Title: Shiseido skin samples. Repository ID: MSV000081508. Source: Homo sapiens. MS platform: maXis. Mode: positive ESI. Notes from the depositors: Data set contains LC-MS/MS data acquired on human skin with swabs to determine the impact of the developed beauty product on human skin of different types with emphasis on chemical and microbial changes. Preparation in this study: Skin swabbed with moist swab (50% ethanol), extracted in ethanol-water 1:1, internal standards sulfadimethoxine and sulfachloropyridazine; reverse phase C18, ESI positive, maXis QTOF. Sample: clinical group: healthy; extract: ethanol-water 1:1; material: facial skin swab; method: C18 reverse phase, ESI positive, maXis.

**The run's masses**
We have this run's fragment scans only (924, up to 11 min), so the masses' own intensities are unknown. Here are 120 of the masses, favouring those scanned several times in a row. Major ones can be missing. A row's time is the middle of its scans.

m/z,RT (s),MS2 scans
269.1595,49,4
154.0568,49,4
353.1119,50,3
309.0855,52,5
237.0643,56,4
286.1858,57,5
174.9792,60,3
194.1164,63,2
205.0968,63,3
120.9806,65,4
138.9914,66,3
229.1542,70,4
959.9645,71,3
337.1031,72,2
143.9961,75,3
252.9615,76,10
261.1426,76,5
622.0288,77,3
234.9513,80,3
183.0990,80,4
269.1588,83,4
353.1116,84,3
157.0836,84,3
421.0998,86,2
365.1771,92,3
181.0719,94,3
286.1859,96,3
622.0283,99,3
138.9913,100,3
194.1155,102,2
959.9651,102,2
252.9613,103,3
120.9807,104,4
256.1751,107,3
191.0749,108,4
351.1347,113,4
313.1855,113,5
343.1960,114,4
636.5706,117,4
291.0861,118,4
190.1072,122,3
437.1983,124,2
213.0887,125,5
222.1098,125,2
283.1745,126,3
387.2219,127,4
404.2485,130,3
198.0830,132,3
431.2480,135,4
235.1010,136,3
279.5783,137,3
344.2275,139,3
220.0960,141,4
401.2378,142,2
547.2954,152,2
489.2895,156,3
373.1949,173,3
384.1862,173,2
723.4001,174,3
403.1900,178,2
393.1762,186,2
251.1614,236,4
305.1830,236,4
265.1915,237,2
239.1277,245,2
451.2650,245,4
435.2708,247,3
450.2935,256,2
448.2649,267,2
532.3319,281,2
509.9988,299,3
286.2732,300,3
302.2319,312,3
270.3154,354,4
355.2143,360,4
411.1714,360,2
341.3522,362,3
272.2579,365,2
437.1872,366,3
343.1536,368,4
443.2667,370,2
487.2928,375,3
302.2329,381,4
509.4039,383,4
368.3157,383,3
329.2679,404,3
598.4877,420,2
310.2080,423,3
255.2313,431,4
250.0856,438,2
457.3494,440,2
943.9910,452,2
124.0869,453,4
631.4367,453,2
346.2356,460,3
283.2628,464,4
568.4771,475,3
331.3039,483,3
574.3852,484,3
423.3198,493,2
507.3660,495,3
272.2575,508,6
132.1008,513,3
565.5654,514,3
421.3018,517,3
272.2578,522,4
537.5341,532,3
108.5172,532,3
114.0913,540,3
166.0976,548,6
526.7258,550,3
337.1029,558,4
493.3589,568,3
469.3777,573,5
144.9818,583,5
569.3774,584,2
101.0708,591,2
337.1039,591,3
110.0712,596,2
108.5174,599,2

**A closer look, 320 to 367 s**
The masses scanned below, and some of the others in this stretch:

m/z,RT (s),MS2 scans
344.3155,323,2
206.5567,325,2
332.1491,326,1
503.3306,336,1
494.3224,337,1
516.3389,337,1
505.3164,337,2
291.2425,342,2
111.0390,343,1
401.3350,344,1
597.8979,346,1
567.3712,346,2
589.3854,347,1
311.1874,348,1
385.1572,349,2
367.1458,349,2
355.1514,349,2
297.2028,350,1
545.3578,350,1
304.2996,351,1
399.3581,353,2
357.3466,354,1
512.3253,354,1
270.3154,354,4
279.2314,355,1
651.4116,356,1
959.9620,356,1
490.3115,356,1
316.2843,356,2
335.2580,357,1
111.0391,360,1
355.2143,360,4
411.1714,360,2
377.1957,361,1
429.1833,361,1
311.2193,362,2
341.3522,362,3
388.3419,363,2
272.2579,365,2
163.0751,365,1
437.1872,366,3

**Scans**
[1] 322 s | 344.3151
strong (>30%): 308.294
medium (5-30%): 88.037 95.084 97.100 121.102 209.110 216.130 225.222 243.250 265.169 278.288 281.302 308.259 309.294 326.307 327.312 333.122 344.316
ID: Ion formula probably C20H42NO3+.
Assigned peaks: 344.316 = C20H42NO3+ (precursor); 326.307 = C20H40NO2+; 308.294 = C20H38NO+; 278.288 = C19H36N+; 225.222 = C15H29O+; 121.102 = C9H13+; 97.100 = C7H13+; 95.084 = C7H11+

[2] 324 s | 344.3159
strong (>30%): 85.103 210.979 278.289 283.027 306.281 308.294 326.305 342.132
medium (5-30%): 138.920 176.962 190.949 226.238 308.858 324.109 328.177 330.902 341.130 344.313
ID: Ion formula C20H42NO3+; adduct and structure open. Some main peaks are unassigned, so the spectrum may be mixed.

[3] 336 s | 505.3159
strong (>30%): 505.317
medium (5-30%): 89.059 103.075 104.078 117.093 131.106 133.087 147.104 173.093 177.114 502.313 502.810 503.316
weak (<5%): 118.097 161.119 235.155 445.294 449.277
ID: Precursor loses C2H4O2 to 445.294. Small ions: 117.093 C6H13O2+, 89.059 C4H9O2+.

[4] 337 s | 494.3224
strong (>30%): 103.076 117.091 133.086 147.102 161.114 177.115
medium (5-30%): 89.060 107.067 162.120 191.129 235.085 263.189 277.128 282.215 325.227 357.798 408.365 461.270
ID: Small ions: 89.060 C4H9O2+. Tentative formulas, best first: C26H44N3O6+, score 0.15.

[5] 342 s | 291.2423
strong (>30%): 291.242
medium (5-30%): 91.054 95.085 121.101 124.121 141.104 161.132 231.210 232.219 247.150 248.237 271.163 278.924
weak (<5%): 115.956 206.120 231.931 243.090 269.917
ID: Precursor loses HNCO to 248.237. Tentative formulas, best first: C18H31N2O+, score 0.10.

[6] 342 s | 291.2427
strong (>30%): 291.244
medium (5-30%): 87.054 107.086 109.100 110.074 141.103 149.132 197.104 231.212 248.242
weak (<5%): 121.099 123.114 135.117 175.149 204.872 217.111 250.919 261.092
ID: Tentative formulas, best first: C18H31N2O+, score 0.81. Top candidate: [M+H]+ of C18H30N2O. Assuming C18H31N2O+: peaks explained: 231.212 C17H27+, 175.149 C13H19+, 149.132 C11H17+, 141.103 C7H13N2O+, 135.117 C10H15+, 109.100 C8H13+, 107.086 C8H11+, 87.054 C3H7N2O+.

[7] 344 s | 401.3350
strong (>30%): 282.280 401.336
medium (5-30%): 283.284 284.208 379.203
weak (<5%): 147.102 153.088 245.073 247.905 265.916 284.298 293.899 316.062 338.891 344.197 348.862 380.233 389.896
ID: Ion formula probably C22H45N2O4+. This scan alone may not settle the call.
Structure candidates for C22H44N2O4 [M+H]+, most likely first: CCCCCCCCCCCCCCCC(=O)NCCN(CCO)CC(=O)O (24%); something else (76%)
Assigned peaks: 401.336 = C22H45N2O4+ (precursor); 282.280 = C18H36NO+

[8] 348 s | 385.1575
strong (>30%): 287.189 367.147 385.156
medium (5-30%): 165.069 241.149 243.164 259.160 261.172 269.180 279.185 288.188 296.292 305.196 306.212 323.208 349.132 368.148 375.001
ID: Precursor loses H2O to 367.147. Tentative formulas, best first: C15H31O7P2+, score 0.09.

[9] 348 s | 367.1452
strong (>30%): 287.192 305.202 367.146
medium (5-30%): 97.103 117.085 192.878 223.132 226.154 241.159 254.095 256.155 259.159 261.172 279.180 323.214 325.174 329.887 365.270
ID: Small ions: 97.103 C7H13+.

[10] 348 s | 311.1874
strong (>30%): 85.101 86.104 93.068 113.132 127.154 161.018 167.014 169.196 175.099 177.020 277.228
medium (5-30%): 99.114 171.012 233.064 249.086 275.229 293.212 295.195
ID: Ion formula probably C14H31O5S+. Another ion of the same compound would help confirm this.

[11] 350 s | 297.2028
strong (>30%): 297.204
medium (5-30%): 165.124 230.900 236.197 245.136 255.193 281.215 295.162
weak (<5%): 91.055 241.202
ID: Ion formula C15H30NaO4+; adduct and structure open. Another ion of the same compound would help confirm this.

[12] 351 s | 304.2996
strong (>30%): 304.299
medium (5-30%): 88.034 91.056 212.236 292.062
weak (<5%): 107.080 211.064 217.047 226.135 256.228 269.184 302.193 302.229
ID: Ion formula probably C21H38N+.

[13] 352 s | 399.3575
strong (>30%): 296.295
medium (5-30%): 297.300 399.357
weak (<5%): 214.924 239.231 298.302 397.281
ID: Likely pendecamaine, CCCCCCCCCCCCCCCC(=O)NCCC[N+](C)(C)CC(=O)[O-] or a close isomer (C23H46N2O3, [M+H]+). Likely class: Carboxylic acids and derivatives.
Assigned peaks: 399.357 = C23H47N2O3+ (precursor); 296.295 = C19H38NO+

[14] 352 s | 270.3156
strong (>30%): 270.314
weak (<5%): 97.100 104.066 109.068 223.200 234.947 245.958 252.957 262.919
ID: Ion formula probably C18H40N+.

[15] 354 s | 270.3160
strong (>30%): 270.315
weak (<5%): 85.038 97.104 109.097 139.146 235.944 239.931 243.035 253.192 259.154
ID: Ion formula probably C18H40N+.

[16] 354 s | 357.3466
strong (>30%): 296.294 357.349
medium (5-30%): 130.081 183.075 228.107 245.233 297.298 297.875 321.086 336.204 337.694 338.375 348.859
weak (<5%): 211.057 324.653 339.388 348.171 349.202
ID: Likely formula C21H44N2O2 ([M+H]+, ion C21H45N2O2+). This scan alone may not settle the call.
Structure candidates for C21H44N2O2 [M+H]+, most likely first: 3-(hexadecanoylamino)-N,N-dimethylpropan-1-amine oxide, CCCCCCCCCCCCCCCC(=O)NCCC[N+](C)(C)[O-] (9%); N-[3-(2-hydroxyethylamino)propyl]hexadecanamide, CCCCCCCCCCCCCCCC(=O)NCCCNCCO (6%); N-[2-(2-hydroxyethylamino)ethyl]heptadecanamide, CCCCCCCCCCCCCCCCC(=O)NCCNCCO (4%); something else (81%)
Assigned peaks: 357.349 = C21H45N2O2+ (precursor); 296.294 = C19H38NO+

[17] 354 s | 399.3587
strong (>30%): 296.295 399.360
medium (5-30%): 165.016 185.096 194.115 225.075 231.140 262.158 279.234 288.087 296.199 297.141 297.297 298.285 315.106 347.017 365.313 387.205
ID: Ion formula probably C23H47N2O3+.
Structure candidates for C23H46N2O3 [M+H]+, most likely first: pendecamaine, CCCCCCCCCCCCCCCC(=O)NCCC[N+](C)(C)CC(=O)[O-] (47%); something else (53%)
Assigned peaks: 399.360 = C23H47N2O3+ (precursor); 365.313 = C22H41N2O2+; 296.295 = C19H38NO+

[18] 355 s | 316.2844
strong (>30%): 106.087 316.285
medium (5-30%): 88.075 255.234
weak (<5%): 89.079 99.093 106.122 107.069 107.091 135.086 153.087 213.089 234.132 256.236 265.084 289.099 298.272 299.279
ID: Likely N,N-bis(2-hydroxyethyl)tetradecanamide, CCCCCCCCCCCCCC(=O)N(CCO)CCO or a close isomer (C18H37NO3, [M+H]+). Likely class: Fatty Acyls.
Assigned peaks: 316.285 = C18H38NO3+ (precursor); 255.234 = C16H31O2+; 106.087 = C4H12NO2+; 88.075 = C4H10NO+

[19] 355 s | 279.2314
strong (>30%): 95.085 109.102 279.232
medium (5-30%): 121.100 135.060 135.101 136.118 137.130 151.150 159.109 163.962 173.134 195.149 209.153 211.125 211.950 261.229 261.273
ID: Ion formula probably C18H31O2+. Some main peaks are unassigned, so the spectrum may be mixed.

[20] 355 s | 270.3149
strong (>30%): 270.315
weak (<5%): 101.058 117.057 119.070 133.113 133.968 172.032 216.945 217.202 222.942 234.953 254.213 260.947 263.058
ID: Ion formula probably C18H40N+. This scan alone may not settle the call.

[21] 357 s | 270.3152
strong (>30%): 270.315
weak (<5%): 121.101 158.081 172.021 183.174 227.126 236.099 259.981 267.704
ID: Ion formula probably C18H40N+.

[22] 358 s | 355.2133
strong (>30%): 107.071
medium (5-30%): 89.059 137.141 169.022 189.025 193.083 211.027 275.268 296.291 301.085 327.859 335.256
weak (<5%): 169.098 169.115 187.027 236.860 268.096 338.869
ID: Likely 2-(2-dodecoxyethoxy)ethyl hydrogen sulfate, CCCCCCCCCCCCOCCOCCOS(=O)(=O)O or a close isomer (C16H34O6S, [M+H]+). Likely class: Organic sulfuric acids and derivatives. This scan alone may not settle the call.
Assigned peaks: 187.027 = C4H11O6S+; 107.071 = C4H11O3+; 89.059 = C4H9O2+

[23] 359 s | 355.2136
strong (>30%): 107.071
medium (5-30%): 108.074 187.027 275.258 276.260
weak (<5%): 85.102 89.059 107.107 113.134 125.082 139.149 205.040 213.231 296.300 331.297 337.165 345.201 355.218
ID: Likely 2-(2-dodecoxyethoxy)ethyl hydrogen sulfate, CCCCCCCCCCCCOCCOCCOS(=O)(=O)O or a close isomer (C16H34O6S, [M+H]+). Likely class: Organic sulfuric acids and derivatives.
Assigned peaks: 355.218 = C16H35O6S+ (precursor); 275.258 = C16H35O3+; 187.027 = C4H11O6S+; 107.071 = C4H11O3+

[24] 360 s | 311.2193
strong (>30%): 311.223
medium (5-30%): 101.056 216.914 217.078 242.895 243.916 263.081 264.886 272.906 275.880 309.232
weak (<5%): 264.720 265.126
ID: Ion formula probably C16H32NaO4+. Another ion of the same compound would help confirm this.

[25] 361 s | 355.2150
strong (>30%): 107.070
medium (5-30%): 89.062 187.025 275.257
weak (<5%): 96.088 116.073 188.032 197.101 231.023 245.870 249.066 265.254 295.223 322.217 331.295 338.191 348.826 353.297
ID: Likely 2-(2-dodecoxyethoxy)ethyl hydrogen sulfate, CCCCCCCCCCCCOCCOCCOS(=O)(=O)O or a close isomer (C16H34O6S, [M+H]+). Likely class: Organic sulfuric acids and derivatives.
Assigned peaks: 275.257 = C16H35O3+; 107.070 = C4H11O3+; 89.062 = C4H9O2+

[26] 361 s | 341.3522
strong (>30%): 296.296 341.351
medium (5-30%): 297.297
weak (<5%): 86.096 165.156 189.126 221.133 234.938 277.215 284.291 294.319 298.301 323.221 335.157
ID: Likely formula C21H44N2O ([M+H]+, ion C21H45N2O+). Likely class: Fatty Acyls. This scan alone may not settle the call.
Structure candidates for C21H44N2O [M+H]+, most likely first: N-[3-(dimethylamino)propyl]hexadecanamide, CCCCCCCCCCCCCCCC(=O)NCCCN(C)C (36%); N-[2-(dimethylamino)ethyl]heptadecanamide, CCCCCCCCCCCCCCCCC(=O)NCCN(C)C (4%); something else (60%)
Assigned peaks: 341.351 = C21H45N2O+ (precursor); 296.296 = C19H38NO+

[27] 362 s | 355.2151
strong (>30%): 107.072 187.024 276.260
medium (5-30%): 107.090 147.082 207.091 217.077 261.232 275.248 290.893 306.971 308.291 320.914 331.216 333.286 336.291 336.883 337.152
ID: Ion formula probably C16H35O6S+. This scan alone may not settle the call. Some main peaks are unassigned, so the spectrum may be mixed.

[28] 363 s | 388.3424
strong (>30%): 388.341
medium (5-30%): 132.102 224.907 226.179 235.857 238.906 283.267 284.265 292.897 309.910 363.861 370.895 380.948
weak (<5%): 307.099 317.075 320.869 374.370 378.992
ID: Ion formula probably C22H46NO4+. This scan alone may not settle the call.

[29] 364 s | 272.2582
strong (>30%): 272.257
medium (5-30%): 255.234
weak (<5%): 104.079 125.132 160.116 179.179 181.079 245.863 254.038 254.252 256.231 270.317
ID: Ion formula C16H34NO2+; adduct and structure open.
Assigned peaks: 272.257 = C16H34NO2+ (precursor); 255.234 = C16H31O2+; 179.179 = C13H23+; 125.132 = C9H17+

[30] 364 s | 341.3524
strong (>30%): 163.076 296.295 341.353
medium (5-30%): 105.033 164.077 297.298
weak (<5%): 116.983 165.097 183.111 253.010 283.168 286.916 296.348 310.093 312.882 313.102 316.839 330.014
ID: Ion formula probably C21H45N2O+. This scan alone may not settle the call.

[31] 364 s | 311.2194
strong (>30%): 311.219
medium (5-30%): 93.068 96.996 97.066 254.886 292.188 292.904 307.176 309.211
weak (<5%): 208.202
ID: Ion formula probably C16H32NaO4+. Another ion of the same compound would help confirm this.

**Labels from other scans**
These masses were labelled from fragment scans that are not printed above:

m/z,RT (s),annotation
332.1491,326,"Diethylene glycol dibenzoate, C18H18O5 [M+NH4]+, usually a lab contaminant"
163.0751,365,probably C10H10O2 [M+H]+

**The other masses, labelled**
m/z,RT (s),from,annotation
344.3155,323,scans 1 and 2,tentatively C20H42NO3+
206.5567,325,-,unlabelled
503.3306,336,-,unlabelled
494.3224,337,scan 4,unlabelled
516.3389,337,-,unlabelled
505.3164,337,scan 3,unlabelled
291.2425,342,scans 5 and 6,unlabelled
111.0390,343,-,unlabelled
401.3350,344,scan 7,tentatively C22H45N2O4+
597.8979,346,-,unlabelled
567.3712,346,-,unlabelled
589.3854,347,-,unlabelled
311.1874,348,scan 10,"tentatively C14H31O5S+, in a PEG-type series, so probably a contaminant"
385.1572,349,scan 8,unlabelled
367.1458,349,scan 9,unlabelled
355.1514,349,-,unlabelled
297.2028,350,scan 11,probably C15H30NaO4+
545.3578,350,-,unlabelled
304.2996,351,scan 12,tentatively C21H38N+
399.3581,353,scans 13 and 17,"likely pendecamaine or an isomer, C23H46N2O3 [M+H]+, usually a lab contaminant"
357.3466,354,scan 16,probably C21H44N2O2 [M+H]+
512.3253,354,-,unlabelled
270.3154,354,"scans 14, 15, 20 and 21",tentatively C18H40N+
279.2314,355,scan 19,tentatively C18H31O2+ (the spectrum may be mixed)
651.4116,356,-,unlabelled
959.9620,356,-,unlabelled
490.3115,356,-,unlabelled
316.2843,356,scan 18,"likely N,N-bis(2-hydroxyethyl)tetradecanamide or an isomer, C18H37NO3 [M+H]+, usually a lab contaminant"
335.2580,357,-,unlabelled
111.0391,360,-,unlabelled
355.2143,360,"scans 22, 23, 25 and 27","likely 2-(2-dodecoxyethoxy)ethyl hydrogen sulfate or an isomer, C16H34O6S [M+H]+, usually a lab contaminant"
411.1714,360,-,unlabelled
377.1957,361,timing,"probably [M+Na]+ of the molecule that gives 355.2143 (likely 2-(2-dodecoxyethoxy)ethyl hydrogen sulfate or an isomer), usually a lab contaminant"
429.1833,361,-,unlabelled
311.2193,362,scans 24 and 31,tentatively C16H32NaO4+
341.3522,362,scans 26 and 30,probably C21H44N2O [M+H]+
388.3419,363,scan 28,tentatively C22H46NO4+
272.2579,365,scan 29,C16H34NO2+
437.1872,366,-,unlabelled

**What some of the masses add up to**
- At 360 s, 2 masses probably come from one molecule, likely 2-(2-dodecoxyethoxy)ethyl hydrogen sulfate or an isomer (C16H34O6S), usually a lab contaminant: 355.2143 [M+H]+ and 377.1957 [M+Na]+.